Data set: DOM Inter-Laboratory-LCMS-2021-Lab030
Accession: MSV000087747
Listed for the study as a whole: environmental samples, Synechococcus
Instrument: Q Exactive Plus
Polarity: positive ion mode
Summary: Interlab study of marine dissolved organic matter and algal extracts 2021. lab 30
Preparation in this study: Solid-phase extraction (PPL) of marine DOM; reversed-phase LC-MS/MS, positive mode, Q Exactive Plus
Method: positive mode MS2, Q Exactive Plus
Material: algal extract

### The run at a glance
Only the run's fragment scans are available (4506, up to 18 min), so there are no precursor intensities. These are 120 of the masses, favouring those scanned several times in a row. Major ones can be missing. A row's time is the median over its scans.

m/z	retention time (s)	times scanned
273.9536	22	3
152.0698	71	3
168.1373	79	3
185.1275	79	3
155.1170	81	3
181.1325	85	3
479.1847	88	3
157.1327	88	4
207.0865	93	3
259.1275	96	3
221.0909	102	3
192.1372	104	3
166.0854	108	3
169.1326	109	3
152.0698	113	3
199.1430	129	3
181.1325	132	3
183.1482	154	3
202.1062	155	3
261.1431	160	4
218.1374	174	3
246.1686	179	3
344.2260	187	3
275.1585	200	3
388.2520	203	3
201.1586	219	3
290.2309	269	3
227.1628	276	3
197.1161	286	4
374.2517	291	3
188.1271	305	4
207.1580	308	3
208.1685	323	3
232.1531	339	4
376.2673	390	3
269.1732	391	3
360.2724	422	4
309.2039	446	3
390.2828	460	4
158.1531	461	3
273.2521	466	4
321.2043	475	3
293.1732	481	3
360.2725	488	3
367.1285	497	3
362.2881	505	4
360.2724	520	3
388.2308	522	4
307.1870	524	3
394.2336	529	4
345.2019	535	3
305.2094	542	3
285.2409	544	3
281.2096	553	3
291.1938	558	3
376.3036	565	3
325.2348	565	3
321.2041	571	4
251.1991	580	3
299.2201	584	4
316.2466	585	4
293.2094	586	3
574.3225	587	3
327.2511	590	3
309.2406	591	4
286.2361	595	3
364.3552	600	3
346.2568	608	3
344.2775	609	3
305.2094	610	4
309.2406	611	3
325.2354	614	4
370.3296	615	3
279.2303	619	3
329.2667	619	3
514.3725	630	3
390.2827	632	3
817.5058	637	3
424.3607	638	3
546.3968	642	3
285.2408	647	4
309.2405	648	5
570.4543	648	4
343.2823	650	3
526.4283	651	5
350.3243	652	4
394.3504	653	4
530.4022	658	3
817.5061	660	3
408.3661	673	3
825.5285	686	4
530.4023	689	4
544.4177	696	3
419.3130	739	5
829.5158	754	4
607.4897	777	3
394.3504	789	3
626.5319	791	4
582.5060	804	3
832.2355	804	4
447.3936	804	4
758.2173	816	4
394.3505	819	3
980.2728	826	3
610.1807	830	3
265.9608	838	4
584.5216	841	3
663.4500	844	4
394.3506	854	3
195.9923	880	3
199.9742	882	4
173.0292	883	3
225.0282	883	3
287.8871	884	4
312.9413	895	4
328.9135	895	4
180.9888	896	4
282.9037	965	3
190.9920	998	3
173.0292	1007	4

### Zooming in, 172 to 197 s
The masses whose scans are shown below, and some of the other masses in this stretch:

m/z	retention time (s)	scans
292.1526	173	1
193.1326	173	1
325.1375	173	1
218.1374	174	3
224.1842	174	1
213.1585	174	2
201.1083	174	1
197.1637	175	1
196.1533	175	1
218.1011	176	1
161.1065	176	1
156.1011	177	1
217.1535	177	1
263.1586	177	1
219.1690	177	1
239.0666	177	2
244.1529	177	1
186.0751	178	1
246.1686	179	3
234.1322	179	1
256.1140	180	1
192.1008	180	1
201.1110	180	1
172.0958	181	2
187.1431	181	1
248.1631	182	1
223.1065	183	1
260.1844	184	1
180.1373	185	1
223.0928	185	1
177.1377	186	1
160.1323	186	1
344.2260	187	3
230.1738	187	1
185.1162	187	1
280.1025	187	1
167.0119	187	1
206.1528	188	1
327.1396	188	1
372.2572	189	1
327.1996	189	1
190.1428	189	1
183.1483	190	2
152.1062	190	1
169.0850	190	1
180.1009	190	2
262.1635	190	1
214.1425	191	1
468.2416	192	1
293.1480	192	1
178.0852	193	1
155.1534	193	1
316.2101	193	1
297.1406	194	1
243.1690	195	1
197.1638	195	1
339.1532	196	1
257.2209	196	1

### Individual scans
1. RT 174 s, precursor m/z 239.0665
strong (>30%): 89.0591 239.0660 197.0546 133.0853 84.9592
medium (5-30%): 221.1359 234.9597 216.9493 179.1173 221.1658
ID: Ion formula C10H16KO4+; adduct and structure open. This ion alone may not settle the call.

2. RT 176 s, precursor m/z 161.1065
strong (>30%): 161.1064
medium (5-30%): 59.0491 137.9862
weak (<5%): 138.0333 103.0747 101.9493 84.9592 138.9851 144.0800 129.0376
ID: Best ion formula, uncertain: C10H13N2+. This spectrum alone may not be enough to confirm it.

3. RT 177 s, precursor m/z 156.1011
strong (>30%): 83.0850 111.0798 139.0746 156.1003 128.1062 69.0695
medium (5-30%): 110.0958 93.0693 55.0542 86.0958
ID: Ion formula C8H14NO2+; adduct and structure open. Estimated probability 1.00.

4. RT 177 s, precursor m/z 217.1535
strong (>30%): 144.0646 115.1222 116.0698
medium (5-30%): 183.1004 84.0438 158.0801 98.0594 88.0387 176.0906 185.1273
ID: Best ion formula, uncertain: C10H21N2O3+. Estimated probability 0.77.

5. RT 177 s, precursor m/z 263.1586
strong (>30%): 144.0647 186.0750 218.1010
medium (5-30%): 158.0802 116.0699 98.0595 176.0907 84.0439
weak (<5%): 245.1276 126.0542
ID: Ion formula C11H23N2O5+; adduct and structure open. Estimated probability 1.00. Likely class: Carboxylic acids and derivatives.

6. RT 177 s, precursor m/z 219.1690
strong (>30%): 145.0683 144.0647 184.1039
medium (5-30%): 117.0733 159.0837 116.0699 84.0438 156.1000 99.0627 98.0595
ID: Best ion formula, uncertain: C10H23N2O3+. This ion alone may not settle the call. Much of the strong signal is not assigned to this ion.

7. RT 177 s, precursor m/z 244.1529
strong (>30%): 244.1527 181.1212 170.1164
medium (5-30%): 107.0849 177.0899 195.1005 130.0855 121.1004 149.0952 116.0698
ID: Ion formula C12H22NO4+; adduct and structure open. Estimated probability 0.99.

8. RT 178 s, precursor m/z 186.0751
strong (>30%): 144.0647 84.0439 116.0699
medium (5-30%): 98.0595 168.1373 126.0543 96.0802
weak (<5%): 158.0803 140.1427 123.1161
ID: Ion formula C8H12NO4+; adduct and structure open. Estimated probability 1.00. Likely class: Carboxylic acids and derivatives.
Structure candidates, most likely first: N2-Acetyl-aminoadipate, CC(=O)NC(CCCC(=O)O)C(=O)O as [M+H-H2O]+: 0.06; methyl 1-acetyl-5-oxopyrrolidine-2-carboxylate, COC(=O)C1CCC(=O)N1C(C)=O as [M+H]+: 0.04; none of these: 0.90

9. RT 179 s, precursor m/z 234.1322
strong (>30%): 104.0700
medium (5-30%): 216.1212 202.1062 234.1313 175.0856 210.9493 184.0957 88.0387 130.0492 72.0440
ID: [M+H]+ of C10H19NO5; best candidate, uncertain: Methyl pantothenate, COC(=O)CCNC(=O)C(O)C(C)(C)CO. Estimated probability 0.63.
Structure candidates for C10H19NO5 [M+H]+, most likely first: Methyl pantothenate, COC(=O)CCNC(=O)C(O)C(C)(C)CO: 0.63; none of these: 0.37

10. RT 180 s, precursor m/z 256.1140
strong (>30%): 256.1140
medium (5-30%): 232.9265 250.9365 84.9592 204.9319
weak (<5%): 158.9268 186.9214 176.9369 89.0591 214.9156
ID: Elutes with scan 9, and the two masses fit one molecule, C10H19NO5, as [M+H]+ there and [M+Na]+ here. That would make the ion C10H19NNaO5+.

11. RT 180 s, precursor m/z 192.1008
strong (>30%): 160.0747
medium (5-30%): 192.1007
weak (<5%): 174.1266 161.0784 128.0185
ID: Ion formula C11H14NO2+; adduct and structure open. Estimated probability 0.99.

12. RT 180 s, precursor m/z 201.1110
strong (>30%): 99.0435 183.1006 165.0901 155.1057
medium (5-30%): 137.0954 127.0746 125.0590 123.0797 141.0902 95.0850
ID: Ion formula C10H17O4+; adduct and structure open. Estimated probability 1.00.

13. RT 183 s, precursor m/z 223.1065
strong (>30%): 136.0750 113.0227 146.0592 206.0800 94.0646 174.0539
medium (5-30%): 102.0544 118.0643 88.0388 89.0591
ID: C11H15N2O3+; most likely C11H14N2O3 as [M+H]+. No structure assigned. Estimated probability 0.95. Likely class: Organooxygen compounds.
Structure candidates for C11H14N2O3 [M+H]+, most likely first: methyl 2-amino-4-(2-aminophenyl)-4-oxobutanoate, COC(=O)C(N)CC(=O)c1ccccc1N (in silico): 0.22; none of these: 0.78

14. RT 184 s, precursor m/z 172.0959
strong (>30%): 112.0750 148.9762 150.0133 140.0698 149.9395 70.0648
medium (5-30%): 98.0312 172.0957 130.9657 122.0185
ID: C8H14NO3+; most likely C8H13NO3 as [M+H]+. No structure assigned. Much of the strong signal is not assigned to this ion.

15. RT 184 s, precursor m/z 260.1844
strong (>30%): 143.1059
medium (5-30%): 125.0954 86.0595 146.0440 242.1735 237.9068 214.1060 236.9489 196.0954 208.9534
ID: Best ion formula, uncertain: C13H26NO4+. Estimated probability 0.77.

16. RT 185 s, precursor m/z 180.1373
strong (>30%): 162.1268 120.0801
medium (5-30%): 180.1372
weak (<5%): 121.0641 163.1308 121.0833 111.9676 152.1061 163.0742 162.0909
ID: Ion formula C11H18NO+; adduct and structure open. Estimated probability 1.00.

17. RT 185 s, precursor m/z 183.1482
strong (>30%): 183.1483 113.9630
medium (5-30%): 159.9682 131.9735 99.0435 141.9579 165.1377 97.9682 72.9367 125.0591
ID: Best ion formula, uncertain: C10H19N2O+. Much of the strong signal is not assigned to this ion.

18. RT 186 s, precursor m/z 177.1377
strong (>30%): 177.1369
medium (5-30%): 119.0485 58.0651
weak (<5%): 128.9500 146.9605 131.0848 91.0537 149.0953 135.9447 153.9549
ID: Best ion formula, uncertain: C11H17N2+. This spectrum alone may not be enough to confirm it.

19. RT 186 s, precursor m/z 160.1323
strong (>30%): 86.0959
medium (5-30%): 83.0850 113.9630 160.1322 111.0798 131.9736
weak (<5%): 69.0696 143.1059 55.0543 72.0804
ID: Ion formula C8H18NO2+; adduct and structure open. Estimated probability 0.97.

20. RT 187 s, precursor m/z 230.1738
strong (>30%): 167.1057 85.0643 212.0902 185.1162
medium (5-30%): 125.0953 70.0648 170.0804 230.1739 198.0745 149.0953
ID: Ion formula C12H24NO3+; adduct and structure open. Estimated probability 0.99.

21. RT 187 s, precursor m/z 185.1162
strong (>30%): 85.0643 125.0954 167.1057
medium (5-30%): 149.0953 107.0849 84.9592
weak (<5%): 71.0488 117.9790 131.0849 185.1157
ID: Ion formula C10H17O3+; adduct and structure open. Estimated probability 1.00.

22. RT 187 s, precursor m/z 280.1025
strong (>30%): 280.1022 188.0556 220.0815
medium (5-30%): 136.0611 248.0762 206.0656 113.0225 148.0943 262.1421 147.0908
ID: C11H14N5O4+; most likely C11H13N5O4 as [M+H]+. No structure assigned. Estimated probability 0.95. Likely class: Carboxylic acids and derivatives.
Structure candidates for C11H13N5O4 [M+H]+, most likely first: COC(=O)CC(Nc1ncnc2nc[nH]c12)C(=O)OC (in silico): 0.17; none of these: 0.83

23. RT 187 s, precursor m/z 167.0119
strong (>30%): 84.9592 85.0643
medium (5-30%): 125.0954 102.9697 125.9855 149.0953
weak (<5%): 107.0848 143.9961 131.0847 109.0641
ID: Reads as calcium adduct ion (CaC5H7N2O2+). Estimated probability 0.54.

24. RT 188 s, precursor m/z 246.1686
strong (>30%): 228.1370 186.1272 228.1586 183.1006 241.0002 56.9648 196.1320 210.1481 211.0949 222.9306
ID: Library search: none. No confident formula. Losses from the precursor: H2O to 228.1586, 2 H2O to 210.1481.

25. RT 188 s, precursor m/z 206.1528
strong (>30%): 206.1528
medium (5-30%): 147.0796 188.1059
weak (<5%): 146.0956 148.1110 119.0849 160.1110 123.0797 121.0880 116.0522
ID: C13H20NO+; most likely C13H19NO as [M+H]+. No structure assigned. Estimated probability 0.84.
Structure candidates for C13H19NO [M+H]+, most likely first: CCCNC1CCc2c(O)cccc2C1: 0.14; CCC(NC(C)C)C(=O)c1ccccc1 (in silico): 0.03; none of these: 0.83

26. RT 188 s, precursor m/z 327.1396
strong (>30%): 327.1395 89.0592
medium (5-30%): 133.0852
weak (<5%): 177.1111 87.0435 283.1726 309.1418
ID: C14H24NaO7+; most likely C14H24O7 as [M+Na]+. No structure assigned. This ion alone may not settle the call. Estimated probability 0.84.

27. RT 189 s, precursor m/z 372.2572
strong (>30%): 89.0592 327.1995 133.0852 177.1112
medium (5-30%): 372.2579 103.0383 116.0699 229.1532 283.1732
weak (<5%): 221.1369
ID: C16H38NO8+; most likely C16H34O8 as [M+NH4]+. No structure assigned. Estimated probability 0.94. Likely class: Organooxygen compounds.
Structure candidates for C16H34O8 [M+NH4]+, most likely first: CCOCCOCCOCCOCCOCCOCCOCCO: 0.20; none of these: 0.80

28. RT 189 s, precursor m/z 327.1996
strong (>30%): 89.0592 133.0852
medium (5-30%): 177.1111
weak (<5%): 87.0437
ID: [M+H]+ of C14H30O8: heptaethylene glycol, OCCOCCOCCOCCOCCOCCOCCO. Estimated probability 0.98. Likely class: Organooxygen compounds.
Structure candidates for C14H30O8 [M+H]+, most likely first: heptaethylene glycol, OCCOCCOCCOCCOCCOCCOCCO: 0.98; none of these: 0.02

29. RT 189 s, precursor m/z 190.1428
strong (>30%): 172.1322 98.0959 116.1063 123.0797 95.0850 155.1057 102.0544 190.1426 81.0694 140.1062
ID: C9H20NO3+; most likely C9H19NO3 as [M+H]+. No structure assigned. Estimated probability 0.95.

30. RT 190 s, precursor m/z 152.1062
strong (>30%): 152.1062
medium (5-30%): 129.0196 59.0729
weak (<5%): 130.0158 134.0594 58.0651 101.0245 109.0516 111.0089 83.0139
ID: Best ion formula, uncertain: C9H14NO+.

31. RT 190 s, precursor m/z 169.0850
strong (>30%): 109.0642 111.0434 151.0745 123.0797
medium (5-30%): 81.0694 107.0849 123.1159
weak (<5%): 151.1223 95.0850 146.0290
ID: Ion formula C9H13O3+; adduct and structure open. Estimated probability 1.00.
Structure candidates for C9H12O3 [M+H]+, most likely first: 3-methyl-2-(3-oxobutyl)-2H-furan-5-one, CC(=O)CCC1OC(=O)C=C1C: 0.14; Epoxyoxophorone, CC1(C)CC(=O)C2OC2(C)C1=O: 0.04; 2-(3-oxobutyl)cyclopentane-1,3-dione, CC(=O)CCC1C(=O)CCC1=O: 0.03; CC(=O)CCC1=C(C)COC1=O (in silico): 0.03; none of these: 0.76

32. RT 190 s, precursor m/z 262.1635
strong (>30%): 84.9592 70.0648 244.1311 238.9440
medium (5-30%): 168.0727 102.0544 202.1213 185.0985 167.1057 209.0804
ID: Best ion formula, uncertain: C12H24NO5+. This ion alone may not settle the call.

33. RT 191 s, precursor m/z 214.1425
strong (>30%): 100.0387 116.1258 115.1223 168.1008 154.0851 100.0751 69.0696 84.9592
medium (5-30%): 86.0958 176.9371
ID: C11H20NO3+; most likely C11H19NO3 as [M+H]+. No structure assigned. Estimated probability 0.81.

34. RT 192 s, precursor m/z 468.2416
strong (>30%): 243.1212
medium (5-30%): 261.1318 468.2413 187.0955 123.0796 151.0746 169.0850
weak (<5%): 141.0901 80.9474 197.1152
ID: Best formula C20H34O11 as [M+NH4]+; not identified further.

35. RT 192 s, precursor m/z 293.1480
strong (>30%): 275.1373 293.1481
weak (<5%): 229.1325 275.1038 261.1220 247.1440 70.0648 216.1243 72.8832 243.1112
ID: [M+H]+ of C15H20N2O4; best candidate, uncertain: Epiderstatin, CC1CC(C)C(O)=NC1=CC(=O)CC1CC(=O)N=C(O)C1. Estimated probability 0.54.
Structure candidates for C15H20N2O4 [M+H]+, most likely first: Epiderstatin, CC1CC(C)C(O)=NC1=CC(=O)CC1CC(=O)N=C(O)C1: 0.54; CC1(C)CC(=N)C(=C(O)CC2CC(=O)NC(=O)C2)C(=O)C1: 0.03; none of these: 0.43

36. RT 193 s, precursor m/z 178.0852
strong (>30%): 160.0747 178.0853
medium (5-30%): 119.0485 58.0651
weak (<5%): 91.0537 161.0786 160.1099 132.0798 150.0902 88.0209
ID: Ion formula C10H12NO2+; adduct and structure open. Estimated probability 1.00.
Structure candidates for C10H11NO2 [M+H]+, most likely first: 2-oxo-N-(p-tolyl)propanamide, CC(=O)C(=O)Nc1ccc(C)cc1: 0.06; 5-Hydroxytryptophol, OCCc1c[nH]c2ccc(O)cc12: 0.05; none of these: 0.89

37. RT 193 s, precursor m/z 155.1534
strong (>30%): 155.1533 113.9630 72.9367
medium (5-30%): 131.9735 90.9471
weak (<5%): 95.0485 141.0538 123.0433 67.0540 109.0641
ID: Best ion formula, uncertain: C9H19N2+. This spectrum alone may not be enough to confirm it. Much of the strong signal is not assigned to this ion.

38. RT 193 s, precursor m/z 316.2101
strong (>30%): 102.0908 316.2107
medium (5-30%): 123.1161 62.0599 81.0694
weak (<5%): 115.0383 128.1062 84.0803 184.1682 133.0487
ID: C16H30NO5+; most likely C16H29NO5 as [M+H]+. No structure assigned. Estimated probability 0.91.
Structure candidates for C16H29NO5 [M+H]+, most likely first: COC(=O)CCC(=O)OCCN1C(C)(C)CC(O)CC1(C)C: 0.11; CC1(C)CC(OC(=O)CCCC(=O)O)CC(C)(C)N1CCO (in silico): 0.03; COC(=O)CCC(=O)OC1CC(C)(C)N(CCO)C(C)(C)C1 (in silico): 0.03; none of these: 0.83

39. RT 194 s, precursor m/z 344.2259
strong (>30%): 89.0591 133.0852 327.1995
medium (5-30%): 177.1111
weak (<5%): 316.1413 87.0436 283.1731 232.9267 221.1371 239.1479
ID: Appears at about the same time as scan 28, and the two masses fit one molecule, C14H30O8, as [M+H]+ there and [M+NH4]+ here. [M+NH4]+ of C14H30O8: heptaethylene glycol, OCCOCCOCCOCCOCCOCCOCCO. Estimated probability 0.96. Likely class: Organooxygen compounds.
Structure candidates for C14H30O8 [M+NH4]+, most likely first: heptaethylene glycol, OCCOCCOCCOCCOCCOCCOCCO: 0.96; none of these: 0.04

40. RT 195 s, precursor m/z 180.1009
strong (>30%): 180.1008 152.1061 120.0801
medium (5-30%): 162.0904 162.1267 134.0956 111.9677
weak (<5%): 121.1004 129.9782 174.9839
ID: Ion formula C10H14NO2+; adduct and structure open. Estimated probability 1.00.

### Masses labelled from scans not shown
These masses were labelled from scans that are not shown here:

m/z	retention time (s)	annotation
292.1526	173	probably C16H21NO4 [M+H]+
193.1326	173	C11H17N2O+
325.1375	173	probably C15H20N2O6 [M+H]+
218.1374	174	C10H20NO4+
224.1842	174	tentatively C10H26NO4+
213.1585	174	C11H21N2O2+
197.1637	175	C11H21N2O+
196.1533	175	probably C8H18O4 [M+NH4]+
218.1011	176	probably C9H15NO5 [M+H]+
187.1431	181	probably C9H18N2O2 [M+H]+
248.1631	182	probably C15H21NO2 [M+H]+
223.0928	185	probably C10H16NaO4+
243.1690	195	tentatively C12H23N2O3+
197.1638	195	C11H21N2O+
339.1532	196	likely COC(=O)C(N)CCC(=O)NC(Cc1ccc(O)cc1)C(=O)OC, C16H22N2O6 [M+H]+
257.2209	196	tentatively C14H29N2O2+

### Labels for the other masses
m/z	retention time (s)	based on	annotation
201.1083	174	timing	probably [M+Na]+ of the molecule that gives 196.1533 (C8H18O4)
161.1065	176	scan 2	tentatively C10H13N2+
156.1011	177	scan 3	C8H14NO2+
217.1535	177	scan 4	tentatively C10H21N2O3+
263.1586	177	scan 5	C11H23N2O5+
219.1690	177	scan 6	tentatively C10H23N2O3+ (the spectrum may be mixed)
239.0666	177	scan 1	probably C10H16KO4+
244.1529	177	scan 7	C12H22NO4+
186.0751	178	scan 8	C8H12NO4+
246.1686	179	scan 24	unassigned
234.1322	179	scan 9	tentatively Methyl pantothenate, C10H19NO5 [M+H]+
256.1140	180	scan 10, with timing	probably [M+Na]+ of the molecule that gives 234.1322 (tentatively Methyl pantothenate)
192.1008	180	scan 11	C11H14NO2+
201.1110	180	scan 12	C10H17O4+
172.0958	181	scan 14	probably C8H13NO3 [M+H]+ (the spectrum may be mixed)
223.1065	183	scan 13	probably C11H14N2O3 [M+H]+
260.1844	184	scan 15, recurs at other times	tentatively C13H26NO4+ (perhaps background, or a peak's tail)
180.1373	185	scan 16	C11H18NO+
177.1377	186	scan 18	tentatively C11H17N2+
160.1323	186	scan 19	C8H18NO2+
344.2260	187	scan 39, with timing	probably [M+NH4]+ of the molecule that gives 327.1996 (heptaethylene glycol), usually a lab contaminant
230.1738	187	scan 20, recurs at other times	C12H24NO3+ (perhaps background, or a peak's tail)
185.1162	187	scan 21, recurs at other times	C10H17O3+ (perhaps background, or a peak's tail)
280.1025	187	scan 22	probably C11H13N5O4 [M+H]+
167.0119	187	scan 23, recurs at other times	probably a calcium adduct ion (perhaps background, or a peak's tail)
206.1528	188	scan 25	probably C13H19NO [M+H]+
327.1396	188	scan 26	probably C14H24O7 [M+Na]+
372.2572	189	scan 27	probably C16H34O8 [M+NH4]+
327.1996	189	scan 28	heptaethylene glycol, C14H30O8 [M+H]+, usually a lab contaminant
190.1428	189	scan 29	probably C9H19NO3 [M+H]+
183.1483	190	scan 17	tentatively C10H19N2O+ (the spectrum may be mixed)
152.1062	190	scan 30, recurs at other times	tentatively C9H14NO+ (perhaps background, or a peak's tail)
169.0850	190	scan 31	C9H13O3+
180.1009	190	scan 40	C10H14NO2+
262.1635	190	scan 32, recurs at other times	tentatively C12H24NO5+ (perhaps background, or a peak's tail)
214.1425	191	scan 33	probably C11H19NO3 [M+H]+
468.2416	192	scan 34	probably C20H34O11 [M+NH4]+
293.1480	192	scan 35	tentatively Epiderstatin, C15H20N2O4 [M+H]+
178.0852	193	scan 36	C10H12NO2+
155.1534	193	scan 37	tentatively C9H19N2+ (the spectrum may be mixed)
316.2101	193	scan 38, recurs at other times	probably C16H29NO5 [M+H]+ (perhaps background, or a peak's tail)
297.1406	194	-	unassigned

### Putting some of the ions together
- At 175 s, 2 masses probably come from one molecule, C8H18O4: 196.1533 [M+NH4]+ and 201.1083 [M+Na]+.
- At 179 s, 2 masses probably come from one molecule, tentatively Methyl pantothenate (C10H19NO5): 234.1322 [M+H]+ and 256.1140 [M+Na]+.
- At 189 s, 2 masses probably come from one molecule, heptaethylene glycol (C14H30O8), usually a lab contaminant: 327.1996 [M+H]+ and 344.2260 [M+NH4]+.